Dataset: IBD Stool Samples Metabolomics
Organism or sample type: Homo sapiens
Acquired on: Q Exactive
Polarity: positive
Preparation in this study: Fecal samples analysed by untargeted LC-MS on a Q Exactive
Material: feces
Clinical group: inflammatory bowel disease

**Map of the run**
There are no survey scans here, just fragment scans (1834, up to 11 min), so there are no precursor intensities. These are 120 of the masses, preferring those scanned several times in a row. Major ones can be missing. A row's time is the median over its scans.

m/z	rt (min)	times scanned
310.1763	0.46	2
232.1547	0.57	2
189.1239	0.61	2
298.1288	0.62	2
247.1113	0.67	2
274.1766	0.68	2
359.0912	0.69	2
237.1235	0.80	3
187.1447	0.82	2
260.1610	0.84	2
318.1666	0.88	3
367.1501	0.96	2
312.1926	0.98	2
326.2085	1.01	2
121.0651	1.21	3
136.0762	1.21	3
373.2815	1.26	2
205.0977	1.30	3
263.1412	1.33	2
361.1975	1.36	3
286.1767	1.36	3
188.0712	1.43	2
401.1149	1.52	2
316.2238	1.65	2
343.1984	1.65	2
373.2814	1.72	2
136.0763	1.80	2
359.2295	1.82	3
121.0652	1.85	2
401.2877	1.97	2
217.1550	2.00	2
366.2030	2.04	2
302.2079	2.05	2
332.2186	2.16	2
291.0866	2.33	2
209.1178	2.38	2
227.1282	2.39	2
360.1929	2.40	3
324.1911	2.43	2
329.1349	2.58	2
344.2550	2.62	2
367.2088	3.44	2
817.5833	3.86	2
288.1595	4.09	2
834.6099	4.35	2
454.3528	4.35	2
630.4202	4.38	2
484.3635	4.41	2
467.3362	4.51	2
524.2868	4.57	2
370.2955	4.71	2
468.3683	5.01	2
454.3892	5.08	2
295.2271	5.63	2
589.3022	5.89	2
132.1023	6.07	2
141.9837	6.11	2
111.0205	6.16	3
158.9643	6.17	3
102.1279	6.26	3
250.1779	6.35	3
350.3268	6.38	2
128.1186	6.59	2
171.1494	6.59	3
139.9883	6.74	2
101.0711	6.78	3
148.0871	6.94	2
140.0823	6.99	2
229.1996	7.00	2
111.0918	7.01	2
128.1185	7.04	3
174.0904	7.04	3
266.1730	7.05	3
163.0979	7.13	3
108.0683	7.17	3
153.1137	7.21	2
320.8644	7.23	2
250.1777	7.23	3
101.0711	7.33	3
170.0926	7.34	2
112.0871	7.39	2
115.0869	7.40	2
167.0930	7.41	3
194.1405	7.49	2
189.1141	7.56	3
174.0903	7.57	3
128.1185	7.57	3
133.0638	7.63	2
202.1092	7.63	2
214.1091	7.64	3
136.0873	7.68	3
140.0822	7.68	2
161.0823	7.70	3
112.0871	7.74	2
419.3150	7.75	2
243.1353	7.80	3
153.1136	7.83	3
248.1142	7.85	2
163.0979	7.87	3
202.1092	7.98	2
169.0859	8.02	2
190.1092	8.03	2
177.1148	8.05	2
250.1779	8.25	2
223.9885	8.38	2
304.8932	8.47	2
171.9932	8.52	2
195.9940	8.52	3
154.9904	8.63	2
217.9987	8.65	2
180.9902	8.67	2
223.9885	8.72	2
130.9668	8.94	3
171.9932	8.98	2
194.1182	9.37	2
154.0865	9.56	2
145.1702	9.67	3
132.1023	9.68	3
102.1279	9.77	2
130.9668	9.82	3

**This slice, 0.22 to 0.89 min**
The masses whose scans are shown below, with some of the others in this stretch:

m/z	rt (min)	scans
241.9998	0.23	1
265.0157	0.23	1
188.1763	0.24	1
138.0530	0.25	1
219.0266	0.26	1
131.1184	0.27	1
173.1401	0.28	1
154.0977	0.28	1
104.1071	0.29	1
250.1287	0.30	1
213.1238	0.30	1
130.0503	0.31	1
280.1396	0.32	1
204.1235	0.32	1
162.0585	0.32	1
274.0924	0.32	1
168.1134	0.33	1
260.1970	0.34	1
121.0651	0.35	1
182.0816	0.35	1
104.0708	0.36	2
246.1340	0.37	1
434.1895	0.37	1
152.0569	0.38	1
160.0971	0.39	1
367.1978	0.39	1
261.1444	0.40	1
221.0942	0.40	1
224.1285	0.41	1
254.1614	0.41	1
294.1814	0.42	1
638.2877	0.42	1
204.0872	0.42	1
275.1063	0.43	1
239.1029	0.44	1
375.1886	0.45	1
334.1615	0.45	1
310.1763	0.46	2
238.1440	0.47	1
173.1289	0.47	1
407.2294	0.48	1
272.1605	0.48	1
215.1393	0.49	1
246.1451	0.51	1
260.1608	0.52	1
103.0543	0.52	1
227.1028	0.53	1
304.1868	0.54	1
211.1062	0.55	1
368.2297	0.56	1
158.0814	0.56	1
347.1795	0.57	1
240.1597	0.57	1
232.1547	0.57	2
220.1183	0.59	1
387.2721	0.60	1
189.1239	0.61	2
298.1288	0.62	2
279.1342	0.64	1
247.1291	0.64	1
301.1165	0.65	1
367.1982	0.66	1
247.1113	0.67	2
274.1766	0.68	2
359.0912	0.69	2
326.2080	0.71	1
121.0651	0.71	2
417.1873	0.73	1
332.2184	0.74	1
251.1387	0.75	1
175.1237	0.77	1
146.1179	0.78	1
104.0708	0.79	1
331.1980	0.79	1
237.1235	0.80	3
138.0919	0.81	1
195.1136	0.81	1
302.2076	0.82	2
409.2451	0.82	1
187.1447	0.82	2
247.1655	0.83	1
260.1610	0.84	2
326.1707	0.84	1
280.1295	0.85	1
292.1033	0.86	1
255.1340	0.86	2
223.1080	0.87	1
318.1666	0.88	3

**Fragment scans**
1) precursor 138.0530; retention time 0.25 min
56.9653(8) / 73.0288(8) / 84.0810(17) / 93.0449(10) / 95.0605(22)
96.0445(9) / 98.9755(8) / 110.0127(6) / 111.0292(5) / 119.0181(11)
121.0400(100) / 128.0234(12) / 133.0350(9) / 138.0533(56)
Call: Composition C5H9NNaO2+; not identified further. Another ion of the same compound would help confirm this.

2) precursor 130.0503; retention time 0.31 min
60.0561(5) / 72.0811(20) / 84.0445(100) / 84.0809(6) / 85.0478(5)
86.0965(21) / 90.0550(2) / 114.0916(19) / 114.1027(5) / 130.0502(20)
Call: Ion C5H8NO3+, likely [M+H]+ of C5H7NO3; structure open. (p = 0.71).
Chance of each structure: Pyroglutamic acid, O=C1CCC(C(=O)O)N1 as [M+H]+ 0.31; 4-hydroxy-2,3-dihydro-1H-pyrrole-2-carboxylic acid, O=C(O)C1CC(O)=CN1 as [M+H]+ 0.08; 3,4-dihydro-2H-1,4-oxazine-3-carboxylic acid, O=C(O)C1COC=CN1 as [M+H]+ 0.05; glutamic acid, NC(CCC(=O)O)C(=O)O as [M+H-H2O]+ 0.05; something else 0.51
Peak assignments: 130.0502 precursor; 84.0445 C4H6NO+

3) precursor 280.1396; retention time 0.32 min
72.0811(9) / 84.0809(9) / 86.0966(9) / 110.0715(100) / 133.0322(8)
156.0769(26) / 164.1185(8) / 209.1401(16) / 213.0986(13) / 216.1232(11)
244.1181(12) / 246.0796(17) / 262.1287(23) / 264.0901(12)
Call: Composition C11H22NO7+; not identified further. This scan alone may not settle the call.

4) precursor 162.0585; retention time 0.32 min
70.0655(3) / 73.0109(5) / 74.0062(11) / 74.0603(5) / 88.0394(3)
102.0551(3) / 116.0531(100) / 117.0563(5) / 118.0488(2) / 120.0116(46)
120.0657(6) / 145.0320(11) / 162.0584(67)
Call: [M+H]+ of C6H11NO2S; best candidate, uncertain: S-allyl-L-cysteine, C=CCSCC(N)C(=O)O. (p = 0.58). Class: Carboxylic acids and derivatives.
Chance of each structure for C6H11NO2S [M+H]+: S-allyl-L-cysteine, C=CCSCC(N)C(=O)O 0.58; 6-methylthiomorpholine-3-carboxylic acid, CC1CNC(C(=O)O)CS1 0.05; 5-methylthiomorpholine-3-carboxylic acid, CC1CSCC(C(=O)O)N1 0.03; something else 0.34
Peak assignments: 162.0584 precursor; 145.0320 C6H9O2S+; 120.0116 C3H6NO2S+; 116.0531 C5H10NS+; 74.0603 C3H8NO+; 74.0062 C2H4NS+; 73.0109 C3H5S+

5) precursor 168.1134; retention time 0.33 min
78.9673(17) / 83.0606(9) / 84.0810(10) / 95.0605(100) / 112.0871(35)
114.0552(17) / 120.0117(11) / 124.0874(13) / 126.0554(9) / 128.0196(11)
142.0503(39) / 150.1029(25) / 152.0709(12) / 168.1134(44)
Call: [M+H]+ of C8H13N3O; a weak lead is N-[2-(1H-imidazol-5-yl)ethyl]propanamide, CCC(=O)NCCc1cnc[nH]1 or something close to it. The candidate was generated in silico. (p = 0.69).
Peak assignments: 168.1134 precursor; 150.1029 C8H12N3+; 124.0874 C6H10N3+; 112.0871 C5H10N3+; 95.0605 C5H7N2+; 84.0810 C5H10N+; 83.0606 C4H7N2+

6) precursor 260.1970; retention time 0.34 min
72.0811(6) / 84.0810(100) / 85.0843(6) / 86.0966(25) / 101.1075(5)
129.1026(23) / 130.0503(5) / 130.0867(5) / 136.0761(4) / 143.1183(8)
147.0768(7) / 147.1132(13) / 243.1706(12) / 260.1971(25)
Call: [M+H]+ of C12H25N3O3; a weak lead is H-Lys-Leu-OH, CC(C)CC(NC(=O)C(N)CCCCN)C(=O)O or something close to it. (p = 0.56). Class: Carboxylic acids and derivatives.
Peak assignments: 260.1971 precursor; 243.1706 C12H23N2O3+; 147.1132 C6H15N2O2+; 147.0768 C5H11N2O3+; 143.1183 C7H15N2O+; 130.0867 C6H12NO2+; 130.0503 C5H8NO3+; 129.1026 C6H13N2O+; 101.1075 C5H13N2+; 86.0966 C5H12N+; 84.0810 C5H10N+; 72.0811 C4H10N+

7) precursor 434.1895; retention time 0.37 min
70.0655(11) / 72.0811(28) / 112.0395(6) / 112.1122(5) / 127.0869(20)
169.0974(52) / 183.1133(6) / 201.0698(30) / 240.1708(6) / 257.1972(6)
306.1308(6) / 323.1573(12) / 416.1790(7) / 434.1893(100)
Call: Ion C17H32N5O4S2+, likely [M+H]+ of C17H31N5O4S2; structure open. (p = 0.87). Class: Carboxylic acids and derivatives.
Peak assignments: 434.1893 precursor; 416.1790 C17H30N5O3S2+; 323.1573 C12H27N4O2S2+; 306.1308 C12H24N3O2S2+; 257.1972 C12H25N4O2+; 240.1708 C12H22N3O2+; 183.1133 C9H15N2O2+; 169.0974 C8H13N2O2+; 127.0869 C6H11N2O+; 112.1122 C7H14N+; 112.0395 C5H6NO2+; 72.0811 C4H10N+; 70.0655 C4H8N+

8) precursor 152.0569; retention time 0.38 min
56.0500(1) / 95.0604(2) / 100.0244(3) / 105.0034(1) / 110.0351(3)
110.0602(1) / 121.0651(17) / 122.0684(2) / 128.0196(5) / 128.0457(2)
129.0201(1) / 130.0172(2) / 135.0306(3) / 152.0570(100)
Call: Composition C5H6N5O+; not identified further.

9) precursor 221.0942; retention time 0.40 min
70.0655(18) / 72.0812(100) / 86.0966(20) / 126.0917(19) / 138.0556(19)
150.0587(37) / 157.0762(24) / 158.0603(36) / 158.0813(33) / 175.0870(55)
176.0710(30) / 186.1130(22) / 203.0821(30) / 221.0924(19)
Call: Ion formula probably C8H17N2O3S+. (p = 0.70).
Chance of each structure for C8H16N2O3S [M+H]+: Alanyl-methionine, CSCCC(NC(=O)C(C)N)C(=O)O 0.36; something else 0.64
Peak assignments: 158.0813 C7H12NO3+; 150.0587 C5H12NO2S+; 138.0556 C7H8NO2+; 126.0917 C7H12NO+; 86.0966 C5H12N+; 72.0812 C4H10N+; 70.0655 C4H8N+

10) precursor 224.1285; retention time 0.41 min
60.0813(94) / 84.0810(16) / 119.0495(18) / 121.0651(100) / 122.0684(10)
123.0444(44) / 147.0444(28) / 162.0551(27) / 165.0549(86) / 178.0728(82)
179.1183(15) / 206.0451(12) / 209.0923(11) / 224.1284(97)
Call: Ion formula probably C12H18NO3+. (p = 0.85).
Peak assignments: 224.1284 precursor; 165.0549 C9H9O3+; 162.0551 C9H8NO2+; 147.0444 C9H7O2+; 123.0444 C7H7O2+; 121.0651 C8H9O+; 119.0495 C8H7O+; 84.0810 C5H10N+; 60.0813 C3H10N+

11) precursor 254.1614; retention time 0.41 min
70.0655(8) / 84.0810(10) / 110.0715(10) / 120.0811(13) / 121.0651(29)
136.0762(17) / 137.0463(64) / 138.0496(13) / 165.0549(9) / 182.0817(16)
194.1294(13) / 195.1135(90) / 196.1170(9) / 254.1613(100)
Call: Ion C11H20N5O2+, likely [M+H]+ of C11H19N5O2; structure open. (p = 0.90). Class: Carboxylic acids and derivatives.
Chance of each structure for C11H19N5O2 [M+H]+: Verpacamide A, NC(N)=NCCCC1NC(=O)C2CCCN2C1=O 0.51; something else 0.49
Peak assignments: 254.1613 precursor; 195.1135 C10H15N2O2+; 194.1294 C10H16N3O+; 137.0463 C5H5N4O+; 136.0762 C8H10NO+; 121.0651 C8H9O+; 120.0811 C8H10N+; 110.0715 C5H8N3+; 84.0810 C5H10N+; 70.0655 C4H8N+

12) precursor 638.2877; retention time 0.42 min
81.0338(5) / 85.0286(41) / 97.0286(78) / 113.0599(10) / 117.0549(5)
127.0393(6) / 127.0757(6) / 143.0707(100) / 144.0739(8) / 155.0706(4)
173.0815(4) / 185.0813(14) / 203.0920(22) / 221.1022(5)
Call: Ion C24H48NO18+, likely [M+NH4]+ of C24H44O18; structure open. (p = 0.89). Class: Organooxygen compounds.
Peak assignments: 221.1022 C9H17O6+; 203.0920 C9H15O5+; 185.0813 C9H13O4+; 173.0815 C8H13O4+; 155.0706 C8H11O3+; 143.0707 C7H11O3+; 127.0757 C7H11O2+; 127.0393 C6H7O3+; 117.0549 C5H9O3+; 113.0599 C6H9O2+; 97.0286 C5H5O2+; 85.0286 C4H5O2+; 81.0338 C5H5O+

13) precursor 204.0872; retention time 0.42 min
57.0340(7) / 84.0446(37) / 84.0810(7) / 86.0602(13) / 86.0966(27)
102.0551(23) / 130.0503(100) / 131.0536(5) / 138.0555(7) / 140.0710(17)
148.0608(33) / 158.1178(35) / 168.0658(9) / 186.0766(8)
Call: [M+H]+ of C8H13NO5; a weak lead is 2-(propanoylamino)pentanedioic acid, CCC(=O)NC(CCC(=O)O)C(=O)O or something close to it. (p = 0.59). Class: Carboxylic acids and derivatives.
Chance of each structure for C8H13NO5 [M+H]+: 2-(propanoylamino)pentanedioic acid, CCC(=O)NC(CCC(=O)O)C(=O)O 0.42; something else 0.58
Peak assignments: 186.0766 C8H12NO4+; 168.0658 C8H10NO3+; 148.0608 C5H10NO4+; 140.0710 C7H10NO2+; 138.0555 C7H8NO2+; 130.0503 C5H8NO3+; 102.0551 C4H8NO2+; 86.0966 C5H12N+; 86.0602 C4H8NO+; 84.0810 C5H10N+; 84.0446 C4H6NO+; 57.0340 C3H5O+

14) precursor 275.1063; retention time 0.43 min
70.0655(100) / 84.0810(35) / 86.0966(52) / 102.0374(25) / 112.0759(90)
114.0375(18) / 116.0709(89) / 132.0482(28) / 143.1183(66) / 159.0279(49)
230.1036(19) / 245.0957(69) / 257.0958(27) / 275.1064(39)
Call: Ion C11H19N2O4S+, likely [M+H]+ of C11H18N2O4S; structure open. (p = 0.90). Class: Carboxylic acids and derivatives.
Peak assignments: 275.1064 precursor; 257.0958 C11H17N2O3S+; 245.0957 C10H17N2O3S+; 143.1183 C7H15N2O+; 132.0482 C5H10NOS+; 116.0709 C5H10NO2+; 114.0375 C5H8NS+; 112.0759 C6H10NO+; 102.0374 C4H8NS+; 86.0966 C5H12N+; 84.0810 C5H10N+; 70.0655 C4H8N+

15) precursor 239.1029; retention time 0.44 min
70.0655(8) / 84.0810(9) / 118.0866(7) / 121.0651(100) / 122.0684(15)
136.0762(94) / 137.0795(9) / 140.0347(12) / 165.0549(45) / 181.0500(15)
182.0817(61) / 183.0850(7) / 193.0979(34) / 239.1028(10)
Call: [M+H]+ of C11H14N2O4; probably Gly-Tyr, NCC(=O)NC(Cc1ccc(O)cc1)C(=O)O or a near isomer. (p = 0.88). Class: Carboxylic acids and derivatives.
Peak assignments: 239.1028 precursor; 193.0979 C10H13N2O2+; 182.0817 C9H12NO3+; 181.0500 C9H9O4+; 165.0549 C9H9O3+; 140.0347 C6H6NO3+; 136.0762 C8H10NO+; 121.0651 C8H9O+; 118.0866 C5H12NO2+; 84.0810 C5H10N+; 70.0655 C4H8N+

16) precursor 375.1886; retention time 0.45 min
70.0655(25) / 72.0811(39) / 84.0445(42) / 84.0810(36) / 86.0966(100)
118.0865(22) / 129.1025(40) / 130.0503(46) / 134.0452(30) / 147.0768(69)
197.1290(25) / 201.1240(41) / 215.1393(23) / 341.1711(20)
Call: [M+H]+ of C15H26N4O7; a weak lead is Leu-Asp-Gln, CC(C)CC(N)C(=O)NC(CC(=O)O)C(=O)NC(CCC(N)=O)C(=O)O or something close to it. (p = 0.52). Class: Polypeptides.
Chance of each structure for C15H26N4O7 [M+H]+: Leu-Asp-Gln, CC(C)CC(N)C(=O)NC(CC(=O)O)C(=O)NC(CCC(N)=O)C(=O)O 0.16; something else 0.84
Peak assignments: 215.1393 C10H19N2O3+; 201.1240 C9H17N2O3+; 197.1290 C10H17N2O2+; 147.0768 C5H11N2O3+; 134.0452 C4H8NO4+; 130.0503 C5H8NO3+; 129.1025 C6H13N2O+; 118.0865 C5H12NO2+; 86.0966 C5H12N+; 84.0810 C5H10N+; 84.0445 C4H6NO+; 72.0811 C4H10N+; 70.0655 C4H8N+

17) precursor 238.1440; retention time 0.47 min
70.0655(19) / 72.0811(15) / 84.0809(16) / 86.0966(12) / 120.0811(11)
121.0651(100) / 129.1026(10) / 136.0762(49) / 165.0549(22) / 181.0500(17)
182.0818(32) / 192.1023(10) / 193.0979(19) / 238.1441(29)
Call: Ion C13H20NO3+, likely [M+H]+ of C13H19NO3; structure open. (p = 0.84).
Peak assignments: 238.1441 precursor; 192.1023 C11H14NO2+; 182.0818 C9H12NO3+; 165.0549 C9H9O3+; 136.0762 C8H10NO+; 121.0651 C8H9O+; 120.0811 C8H10N+; 86.0966 C5H12N+; 84.0809 C5H10N+; 72.0811 C4H10N+; 70.0655 C4H8N+

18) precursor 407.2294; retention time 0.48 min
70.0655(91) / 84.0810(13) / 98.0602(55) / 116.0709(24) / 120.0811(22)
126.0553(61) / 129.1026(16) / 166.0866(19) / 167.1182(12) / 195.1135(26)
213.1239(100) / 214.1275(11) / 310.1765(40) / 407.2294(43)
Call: Ion C20H31N4O5+, likely [M+H]+ of C20H30N4O5; structure open. (p = 0.95).
Chance of each structure for C20H30N4O5 [M+H]+: O=C(O)C1CCCN1C(=O)C1CCCN1C(=O)C1CCCN1C(=O)C1CCCN1 (in silico) 0.22; O=C(OC(=O)C1CCCN1C(=O)C1CCCN1)C1CCCN1C(=O)C1CCCN1 0.03; something else 0.75
Peak assignments: 407.2294 precursor; 310.1765 C15H24N3O4+; 213.1239 C10H17N2O3+; 195.1135 C10H15N2O2+; 167.1182 C9H15N2O+; 166.0866 C9H12NO2+; 129.1026 C6H13N2O+; 126.0553 C6H8NO2+; 120.0811 C8H10N+; 116.0709 C5H10NO2+; 98.0602 C5H8NO+; 84.0810 C5H10N+; 70.0655 C4H8N+

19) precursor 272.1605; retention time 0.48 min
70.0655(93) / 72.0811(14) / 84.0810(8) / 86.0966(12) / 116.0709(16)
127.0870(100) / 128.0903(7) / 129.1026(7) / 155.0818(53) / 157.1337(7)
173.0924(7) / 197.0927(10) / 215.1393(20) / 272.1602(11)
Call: [M+H]+ of C12H21N3O4; a weak lead is Gly-Pro-Val, CC(C)C(NC(=O)C1CCCN1C(=O)CN)C(=O)O or something close to it. (p = 0.66). Class: Polypeptides.
Peak assignments: 272.1602 precursor; 215.1393 C10H19N2O3+; 197.0927 C9H13N2O3+; 173.0924 C7H13N2O3+; 157.1337 C8H17N2O+; 155.0818 C7H11N2O2+; 129.1026 C6H13N2O+; 127.0870 C6H11N2O+; 116.0709 C5H10NO2+; 86.0966 C5H12N+; 84.0810 C5H10N+; 72.0811 C4H10N+; 70.0655 C4H8N+

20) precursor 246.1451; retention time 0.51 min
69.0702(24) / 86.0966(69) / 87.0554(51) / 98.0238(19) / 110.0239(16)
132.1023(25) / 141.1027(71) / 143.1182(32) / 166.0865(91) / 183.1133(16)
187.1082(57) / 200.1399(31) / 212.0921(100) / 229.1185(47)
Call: Ion C10H20N3O4+, likely [M+H]+ of C10H19N3O4; structure open. (p = 0.98). Class: Carboxylic acids and derivatives.
Chance of each structure for C10H19N3O4 [M+H]+: Asparaginyl-Isoleucine, CCC(C)C(NC(=O)C(N)CC(N)=O)C(=O)O 0.18; Asn-Leu, CC(C)CC(NC(=O)C(N)CC(N)=O)C(=O)O 0.04; something else 0.78
Peak assignments: 229.1185 C10H17N2O4+; 200.1399 C9H18N3O2+; 187.1082 C8H15N2O3+; 183.1133 C9H15N2O2+; 166.0865 C9H12NO2+; 143.1182 C7H15N2O+; 141.1027 C7H13N2O+; 132.1023 C6H14NO2+; 110.0239 C5H4NO2+; 98.0238 C4H4NO2+; 87.0554 C3H7N2O+; 86.0966 C5H12N+; 69.0702 C5H9+

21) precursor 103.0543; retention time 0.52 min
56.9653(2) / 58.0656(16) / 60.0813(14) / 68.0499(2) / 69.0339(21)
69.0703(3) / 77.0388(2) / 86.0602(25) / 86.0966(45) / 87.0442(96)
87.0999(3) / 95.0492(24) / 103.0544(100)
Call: No annotation.

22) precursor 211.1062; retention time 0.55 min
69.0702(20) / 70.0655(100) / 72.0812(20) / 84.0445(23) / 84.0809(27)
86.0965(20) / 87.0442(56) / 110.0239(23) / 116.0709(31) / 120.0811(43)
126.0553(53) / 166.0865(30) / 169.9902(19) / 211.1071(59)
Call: Ion C8H16N2NaO3+, likely [M+Na]+ of C8H16N2O3; structure open. (p = 0.84). Class: Carboxylic acids and derivatives. This scan alone may not settle the call.
Peak assignments: 211.1071 precursor; 126.0553 C6H8NO2+; 120.0811 C8H10N+; 116.0709 C5H10NO2+; 110.0239 C5H4NO2+; 87.0442 C4H7O2+; 86.0965 C5H12N+; 84.0809 C5H10N+; 84.0445 C4H6NO+; 72.0812 C4H10N+; 70.0655 C4H8N+; 69.0702 C5H9+

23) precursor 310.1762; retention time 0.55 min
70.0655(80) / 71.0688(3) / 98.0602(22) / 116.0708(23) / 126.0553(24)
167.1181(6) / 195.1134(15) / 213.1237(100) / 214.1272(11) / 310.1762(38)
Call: [M+H]+ of C15H23N3O4; probably Pro-Pro-Pro, O=C(O)C1CCCN1C(=O)C1CCCN1C(=O)C1CCCN1 or a near isomer. (p = 0.79). Class: Polypeptides.
Peak assignments: 310.1762 precursor; 213.1237 C10H17N2O3+; 195.1134 C10H15N2O2+; 167.1181 C9H15N2O+; 126.0553 C6H8NO2+; 116.0708 C5H10NO2+; 98.0602 C5H8NO+; 70.0655 C4H8N+

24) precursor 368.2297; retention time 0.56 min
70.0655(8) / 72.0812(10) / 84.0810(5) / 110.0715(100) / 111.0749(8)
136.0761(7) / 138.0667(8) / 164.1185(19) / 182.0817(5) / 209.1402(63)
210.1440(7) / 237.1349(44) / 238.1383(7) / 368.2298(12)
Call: Ion C17H30N5O4+, likely [M+H]+ of C17H29N5O4; structure open. (p = 1.00).
Chance of each structure for C17H29N5O4 [M+H]+: CCC(C)C(NC(=O)C(NC(=O)C(N)Cc1cnc[nH]1)C(C)C)C(=O)O 0.17; CC(C)CC(NC(=O)C(NC(=O)C(N)Cc1cnc[nH]1)C(C)C)C(=O)O 0.06; something else 0.77
Peak assignments: 368.2298 precursor; 237.1349 C11H17N4O2+; 209.1402 C10H17N4O+; 182.0817 C9H12NO3+; 164.1185 C9H14N3+; 138.0667 C6H8N3O+; 136.0761 C8H10NO+; 110.0715 C5H8N3+; 84.0810 C5H10N+; 72.0812 C4H10N+; 70.0655 C4H8N+

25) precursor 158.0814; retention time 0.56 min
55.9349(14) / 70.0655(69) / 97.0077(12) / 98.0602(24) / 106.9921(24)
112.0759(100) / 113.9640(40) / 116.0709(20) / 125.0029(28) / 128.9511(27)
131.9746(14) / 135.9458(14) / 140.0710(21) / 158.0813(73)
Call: Likely N-acetylproline, CC(=O)N1CCCC1C(=O)O (C7H11NO3, [M+H]+). (p = 0.72).
Chance of each structure for C7H11NO3 [M+H]+: N-acetylproline, CC(=O)N1CCCC1C(=O)O 0.72; something else 0.28
Peak assignments: 158.0813 precursor; 140.0710 C7H10NO2+; 116.0709 C5H10NO2+; 112.0759 C6H10NO+; 98.0602 C5H8NO+; 70.0655 C4H8N+ pyrrolinium (proline/pyrrolidine immonium)

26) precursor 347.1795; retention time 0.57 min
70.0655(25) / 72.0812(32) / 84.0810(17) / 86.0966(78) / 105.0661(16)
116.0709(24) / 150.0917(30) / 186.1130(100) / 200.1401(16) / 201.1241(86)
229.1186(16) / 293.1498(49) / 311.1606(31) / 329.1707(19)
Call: By mass alone: 150.0917 C9H12NO+, 116.0709 C5H10NO2+, 105.0661 C3H9N2O2+, 86.0966 C5H12N+, 84.0810 C5H10N+, 72.0812 C4H10N+, 70.0655 C4H8N+.

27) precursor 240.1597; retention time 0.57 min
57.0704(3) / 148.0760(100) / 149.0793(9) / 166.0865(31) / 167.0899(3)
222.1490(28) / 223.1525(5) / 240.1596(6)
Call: Salbutamol, CC(C)(C)NCC(O)c1ccc(O)c(CO)c1; C13H21NO3, [M+H]+. No standard was run. Much of the strong signal is not assigned to this ion.

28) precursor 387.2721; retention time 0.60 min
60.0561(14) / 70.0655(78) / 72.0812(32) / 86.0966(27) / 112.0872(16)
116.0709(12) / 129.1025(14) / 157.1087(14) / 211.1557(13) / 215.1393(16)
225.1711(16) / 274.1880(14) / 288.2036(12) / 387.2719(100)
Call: Ion C17H35N6O4+, likely [M+H]+ of C17H34N6O4; structure open. (p = 0.98).
Peak assignments: 387.2719 precursor; 288.2036 C12H26N5O3+; 274.1880 C11H24N5O3+; 225.1711 C11H21N4O+; 215.1393 C10H19N2O3+; 211.1557 C10H19N4O+; 157.1087 C6H13N4O+; 129.1025 C6H13N2O+; 116.0709 C5H10NO2+; 112.0872 C5H10N3+; 86.0966 C5H12N+; 72.0812 C4H10N+; 70.0655 C4H8N+

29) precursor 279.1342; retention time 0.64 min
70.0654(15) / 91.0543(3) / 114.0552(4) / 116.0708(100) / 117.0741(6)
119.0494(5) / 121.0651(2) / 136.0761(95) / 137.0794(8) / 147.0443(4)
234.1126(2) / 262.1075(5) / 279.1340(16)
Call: C14H18N2O4, seen as [M+H]+. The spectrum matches tyrosyl-proline, NC(Cc1ccc(O)cc1)C(=O)N1CCCC1C(=O)O (MSI level 2). (Carboxylic acids and derivatives).
Peak assignments: 279.1340 precursor; 262.1075 C14H16NO4+; 234.1126 C13H16NO3+; 147.0443 C9H7O2+; 136.0761 C8H10NO+ tyrosine immonium; 121.0651 C8H9O+; 119.0494 C8H7O+; 116.0708 C5H10NO2+ from *N1CCCC1C(=O)O; 114.0552 C5H8NO2+ from *N1CCCC1C(=O)O; 91.0543 C7H7+ benzyl/tropylium; 70.0654 C4H8N+ pyrrolinium (proline/pyrrolidine immonium)

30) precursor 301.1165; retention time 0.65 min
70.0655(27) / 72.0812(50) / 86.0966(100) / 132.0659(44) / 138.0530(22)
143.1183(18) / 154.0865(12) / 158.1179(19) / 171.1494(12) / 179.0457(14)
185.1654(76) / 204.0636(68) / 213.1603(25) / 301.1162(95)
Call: Comes out with scan 29, and together they fit one molecule, C14H18N2O4, as [M+H]+ there and [M+Na]+ here. That would make the ion C14H18N2NaO4+.
Chance of each structure for C14H18N2O4 [M+Na]+: prolyltyrosine, O=C(O)C(Cc1ccc(O)cc1)NC(=O)C1CCCN1 0.16; tyrosyl-proline, NC(Cc1ccc(O)cc1)C(=O)N1CCCC1C(=O)O 0.10; something else 0.74
Peak assignments: 301.1162 precursor; 204.0636 C9H11NNaO3+; 179.0457 C8H7N2O3+; 158.1179 C8H16NO2+; 154.0865 C8H12NO2+; 143.1183 C7H15N2O+; 138.0530 C5H9NNaO2+; 132.0659 C5H10NO3+; 86.0966 C5H12N+; 72.0812 C4H10N+; 70.0655 C4H8N+

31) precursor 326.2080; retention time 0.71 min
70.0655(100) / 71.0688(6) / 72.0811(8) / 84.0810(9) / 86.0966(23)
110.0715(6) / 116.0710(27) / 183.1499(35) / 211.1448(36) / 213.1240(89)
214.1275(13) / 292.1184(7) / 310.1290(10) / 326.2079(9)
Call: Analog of diprotin A (CCC(C)C(N)C(=O)N1CCCC1C(=O)NC(C(=O)O)C(C)CC); mass difference -16.0313, -CH4. (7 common, 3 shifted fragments) Ion C16H28N3O4+, neutral C16H27N3O4. The link is tentative.
Peak assignments: 326.2079 precursor; 213.1240 C10H17N2O3+; 211.1448 C11H19N2O2+; 183.1499 C10H19N2O+; 116.0710 C5H10NO2+; 86.0966 C5H12N+; 84.0810 C5H10N+; 72.0811 C4H10N+; 70.0655 C4H8N+

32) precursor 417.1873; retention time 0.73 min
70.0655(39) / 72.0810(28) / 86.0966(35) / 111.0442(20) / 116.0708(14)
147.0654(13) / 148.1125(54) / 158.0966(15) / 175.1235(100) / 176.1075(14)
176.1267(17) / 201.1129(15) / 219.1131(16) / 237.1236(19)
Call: Ranked ion formulas (unconfirmed): C18H29N2O9+, score 0.56. Under C18H29N2O9+: peaks explained: 237.1236 C12H17N2O3+, 219.1131 C12H15N2O2+, 201.1129 C10H17O4+, 176.1075 C11H14NO+, 175.1235 C11H15N2+, 158.0966 C11H12N+, 148.1125 C10H14N+, 147.0654 C6H11O4+, 116.0708 C5H10NO2+, 111.0442 C6H7O2+, 86.0966 C5H12N+, 72.0810 C4H10N+, 70.0655 C4H8N+. Mass differences fit C6H12O6 to 237.1236.

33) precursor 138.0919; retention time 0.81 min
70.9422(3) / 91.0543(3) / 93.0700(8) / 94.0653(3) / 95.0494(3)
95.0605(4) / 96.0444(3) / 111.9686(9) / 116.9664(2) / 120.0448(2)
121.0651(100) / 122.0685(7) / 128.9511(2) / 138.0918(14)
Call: C8H11NO, [M+H]+: Tyramine or an isomer (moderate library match). c1cc(O)ccc1CCN Alternative with the same formula: m-Tyramine (NCCc1cccc(O)c1). Belongs to Benzenoids / Benzene and substituted derivatives.
Peak assignments: 138.0918 precursor; 121.0651 C8H9O+; 95.0494 C6H7O+; 93.0700 C7H9+; 91.0543 C7H7+

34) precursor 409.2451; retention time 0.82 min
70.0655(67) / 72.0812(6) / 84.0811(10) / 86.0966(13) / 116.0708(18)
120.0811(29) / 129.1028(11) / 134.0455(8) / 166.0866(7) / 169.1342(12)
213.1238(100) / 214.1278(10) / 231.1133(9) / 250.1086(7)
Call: Ion C20H33N4O5+, likely [M+H]+ of C20H32N4O5; structure open. (p = 0.97). Class: Polypeptides.
Chance of each structure for C20H32N4O5 [M+H]+: CC(C)C(N)C(=O)N1CCCC1C(=O)N1CCCC1C(=O)N1CCCC1C(=O)O (in silico) 0.08; CC(C)C(NC(=O)C1CCCN1)C(=O)N1CCCC1C(=O)N1CCCC1C(=O)O (in silico) 0.07; something else 0.85
Peak assignments: 250.1086 C13H16NO4+; 231.1133 C13H15N2O2+; 213.1238 C10H17N2O3+; 169.1342 C9H17N2O+; 166.0866 C9H12NO2+; 134.0455 C4H8NO4+; 129.1028 C6H13N2O+; 120.0811 C8H10N+; 116.0708 C5H10NO2+; 86.0966 C5H12N+; 84.0811 C5H10N+; 72.0812 C4H10N+; 70.0655 C4H8N+

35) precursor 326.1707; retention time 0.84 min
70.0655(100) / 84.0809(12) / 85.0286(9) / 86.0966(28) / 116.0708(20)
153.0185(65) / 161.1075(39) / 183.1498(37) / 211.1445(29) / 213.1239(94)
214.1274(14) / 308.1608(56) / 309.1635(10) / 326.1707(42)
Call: Composition C15H24N3O5+; not identified further. (p = 0.98).
Chance of each structure for C15H23N3O5 [M+H]+: O=C(O)C1CCCN1C(=O)C1CCCN1C(=O)C1CC(O)CN1 0.14; something else 0.86
Peak assignments: 326.1707 precursor; 308.1608 C15H22N3O4+; 213.1239 C10H17N2O3+; 211.1445 C11H19N2O2+; 183.1498 C10H19N2O+; 161.1075 C10H13N2+; 153.0185 C7H5O4+; 116.0708 C5H10NO2+; 86.0966 C5H12N+; 85.0286 C4H5O2+; 84.0809 C5H10N+; 70.0655 C4H8N+

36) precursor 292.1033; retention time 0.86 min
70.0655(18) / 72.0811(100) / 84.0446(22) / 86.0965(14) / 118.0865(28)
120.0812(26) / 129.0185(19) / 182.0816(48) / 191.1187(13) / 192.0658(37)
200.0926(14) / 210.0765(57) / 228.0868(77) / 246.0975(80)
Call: Composition C11H18NO8+; not identified further. (p = 1.00). Class: Carboxylic acids and derivatives.
Peak assignments: 246.0975 C10H16NO6+; 228.0868 C10H14NO5+; 210.0765 C10H12NO4+; 200.0926 C9H14NO4+; 192.0658 C10H10NO3+; 182.0816 C9H12NO3+; 129.0185 C5H5O4+; 120.0812 C8H10N+; 118.0865 C5H12NO2+; 86.0965 C5H12N+; 84.0446 C4H6NO+; 72.0811 C4H10N+; 70.0655 C4H8N+

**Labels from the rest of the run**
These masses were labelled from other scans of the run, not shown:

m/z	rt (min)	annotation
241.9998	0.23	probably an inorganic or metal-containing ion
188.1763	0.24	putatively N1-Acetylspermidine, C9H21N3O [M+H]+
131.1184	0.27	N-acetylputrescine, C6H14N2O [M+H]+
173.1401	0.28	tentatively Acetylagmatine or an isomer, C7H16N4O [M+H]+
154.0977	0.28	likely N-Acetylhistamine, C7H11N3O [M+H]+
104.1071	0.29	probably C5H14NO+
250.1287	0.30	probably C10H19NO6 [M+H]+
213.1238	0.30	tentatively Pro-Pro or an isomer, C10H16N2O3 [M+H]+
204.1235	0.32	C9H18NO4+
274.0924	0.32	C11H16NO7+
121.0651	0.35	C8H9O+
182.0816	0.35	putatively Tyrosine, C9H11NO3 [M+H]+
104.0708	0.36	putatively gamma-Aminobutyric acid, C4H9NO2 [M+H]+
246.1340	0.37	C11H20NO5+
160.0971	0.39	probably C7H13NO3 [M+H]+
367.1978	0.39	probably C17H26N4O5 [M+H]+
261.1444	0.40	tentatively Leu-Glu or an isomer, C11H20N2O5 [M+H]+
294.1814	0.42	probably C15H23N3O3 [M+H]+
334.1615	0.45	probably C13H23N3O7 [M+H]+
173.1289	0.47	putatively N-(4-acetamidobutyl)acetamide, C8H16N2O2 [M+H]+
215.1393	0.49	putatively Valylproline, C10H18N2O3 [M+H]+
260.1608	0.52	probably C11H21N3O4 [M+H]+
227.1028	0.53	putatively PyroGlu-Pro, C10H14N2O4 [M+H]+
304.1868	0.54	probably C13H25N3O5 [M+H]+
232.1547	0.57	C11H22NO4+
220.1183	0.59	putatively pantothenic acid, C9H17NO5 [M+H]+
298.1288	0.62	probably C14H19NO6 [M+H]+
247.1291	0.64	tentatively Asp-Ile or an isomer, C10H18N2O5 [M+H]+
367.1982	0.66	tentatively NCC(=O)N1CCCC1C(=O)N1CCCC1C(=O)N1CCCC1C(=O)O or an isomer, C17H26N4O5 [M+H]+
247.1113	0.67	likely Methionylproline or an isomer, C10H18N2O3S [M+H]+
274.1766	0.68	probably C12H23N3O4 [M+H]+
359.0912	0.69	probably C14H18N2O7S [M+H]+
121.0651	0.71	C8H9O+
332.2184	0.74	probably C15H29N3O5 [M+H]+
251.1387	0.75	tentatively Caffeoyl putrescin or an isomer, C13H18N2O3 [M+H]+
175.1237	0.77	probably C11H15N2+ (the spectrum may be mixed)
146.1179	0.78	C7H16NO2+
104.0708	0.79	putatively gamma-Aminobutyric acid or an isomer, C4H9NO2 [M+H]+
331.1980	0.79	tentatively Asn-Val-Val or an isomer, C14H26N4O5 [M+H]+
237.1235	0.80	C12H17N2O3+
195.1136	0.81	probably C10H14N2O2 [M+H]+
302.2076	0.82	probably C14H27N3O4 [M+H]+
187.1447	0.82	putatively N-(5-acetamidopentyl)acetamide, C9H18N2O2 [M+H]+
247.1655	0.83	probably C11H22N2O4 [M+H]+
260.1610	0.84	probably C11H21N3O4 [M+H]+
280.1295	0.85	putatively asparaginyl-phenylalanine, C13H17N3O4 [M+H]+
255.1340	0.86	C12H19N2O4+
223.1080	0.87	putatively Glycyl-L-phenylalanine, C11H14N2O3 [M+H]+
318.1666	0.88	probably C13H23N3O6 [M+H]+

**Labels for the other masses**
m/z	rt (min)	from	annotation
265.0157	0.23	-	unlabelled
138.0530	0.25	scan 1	probably C5H9NNaO2+
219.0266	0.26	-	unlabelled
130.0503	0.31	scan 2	probably C5H7NO3 [M+H]+
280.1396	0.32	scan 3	probably C11H22NO7+
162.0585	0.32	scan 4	tentatively S-allyl-L-cysteine, C6H11NO2S [M+H]+
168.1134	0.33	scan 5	tentatively N-[2-(1H-imidazol-5-yl)ethyl]propanamide or an isomer, C8H13N3O [M+H]+
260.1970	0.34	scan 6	tentatively H-Lys-Leu-OH or an isomer, C12H25N3O3 [M+H]+
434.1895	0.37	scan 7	probably C17H31N5O4S2 [M+H]+
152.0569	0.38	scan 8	probably C5H6N5O+
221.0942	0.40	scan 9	tentatively C8H17N2O3S+
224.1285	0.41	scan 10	tentatively C12H18NO3+
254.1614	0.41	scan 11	probably C11H19N5O2 [M+H]+
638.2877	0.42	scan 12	probably C24H44O18 [M+NH4]+
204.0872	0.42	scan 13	tentatively 2-(propanoylamino)pentanedioic acid or an isomer, C8H13NO5 [M+H]+
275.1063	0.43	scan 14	probably C11H18N2O4S [M+H]+
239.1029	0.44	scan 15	likely Gly-Tyr or an isomer, C11H14N2O4 [M+H]+
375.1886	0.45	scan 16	tentatively Leu-Asp-Gln or an isomer, C15H26N4O7 [M+H]+
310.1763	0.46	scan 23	likely Pro-Pro-Pro or an isomer, C15H23N3O4 [M+H]+
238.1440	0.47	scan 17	probably C13H19NO3 [M+H]+
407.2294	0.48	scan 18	probably C20H30N4O5 [M+H]+
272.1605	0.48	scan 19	tentatively Gly-Pro-Val or an isomer, C12H21N3O4 [M+H]+
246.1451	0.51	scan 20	probably C10H19N3O4 [M+H]+
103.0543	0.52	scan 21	unlabelled
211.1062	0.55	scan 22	probably C8H16N2O3 [M+Na]+
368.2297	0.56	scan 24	probably C17H29N5O4 [M+H]+
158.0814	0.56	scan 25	likely N-acetylproline, C7H11NO3 [M+H]+
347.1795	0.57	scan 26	unlabelled
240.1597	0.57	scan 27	likely Salbutamol, C13H21NO3 [M+H]+ (the spectrum may be mixed)
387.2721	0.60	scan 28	probably C17H34N6O4 [M+H]+
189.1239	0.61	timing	probably [M+H]+ of the molecule that gives 211.1062 (C8H16N2O3)
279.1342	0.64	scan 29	putatively tyrosyl-proline, C14H18N2O4 [M+H]+
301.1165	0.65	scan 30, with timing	probably [M+Na]+ of the molecule that gives 279.1342 (putatively tyrosyl-proline)
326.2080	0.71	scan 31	C16H28N3O4+
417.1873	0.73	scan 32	unlabelled
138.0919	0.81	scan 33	tentatively Tyramine or an isomer, C8H11NO [M+H]+
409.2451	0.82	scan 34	probably C20H32N4O5 [M+H]+
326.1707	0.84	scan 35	C15H24N3O5+
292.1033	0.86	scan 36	C11H18NO8+

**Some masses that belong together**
- At 0.55 min, 2 masses probably come from one molecule, C8H16N2O3: 211.1062 [M+Na]+ and 189.1239 [M+H]+.
- At 0.64 min, 2 masses probably come from one molecule, putatively tyrosyl-proline (C14H18N2O4): 279.1342 [M+H]+ and 301.1165 [M+Na]+.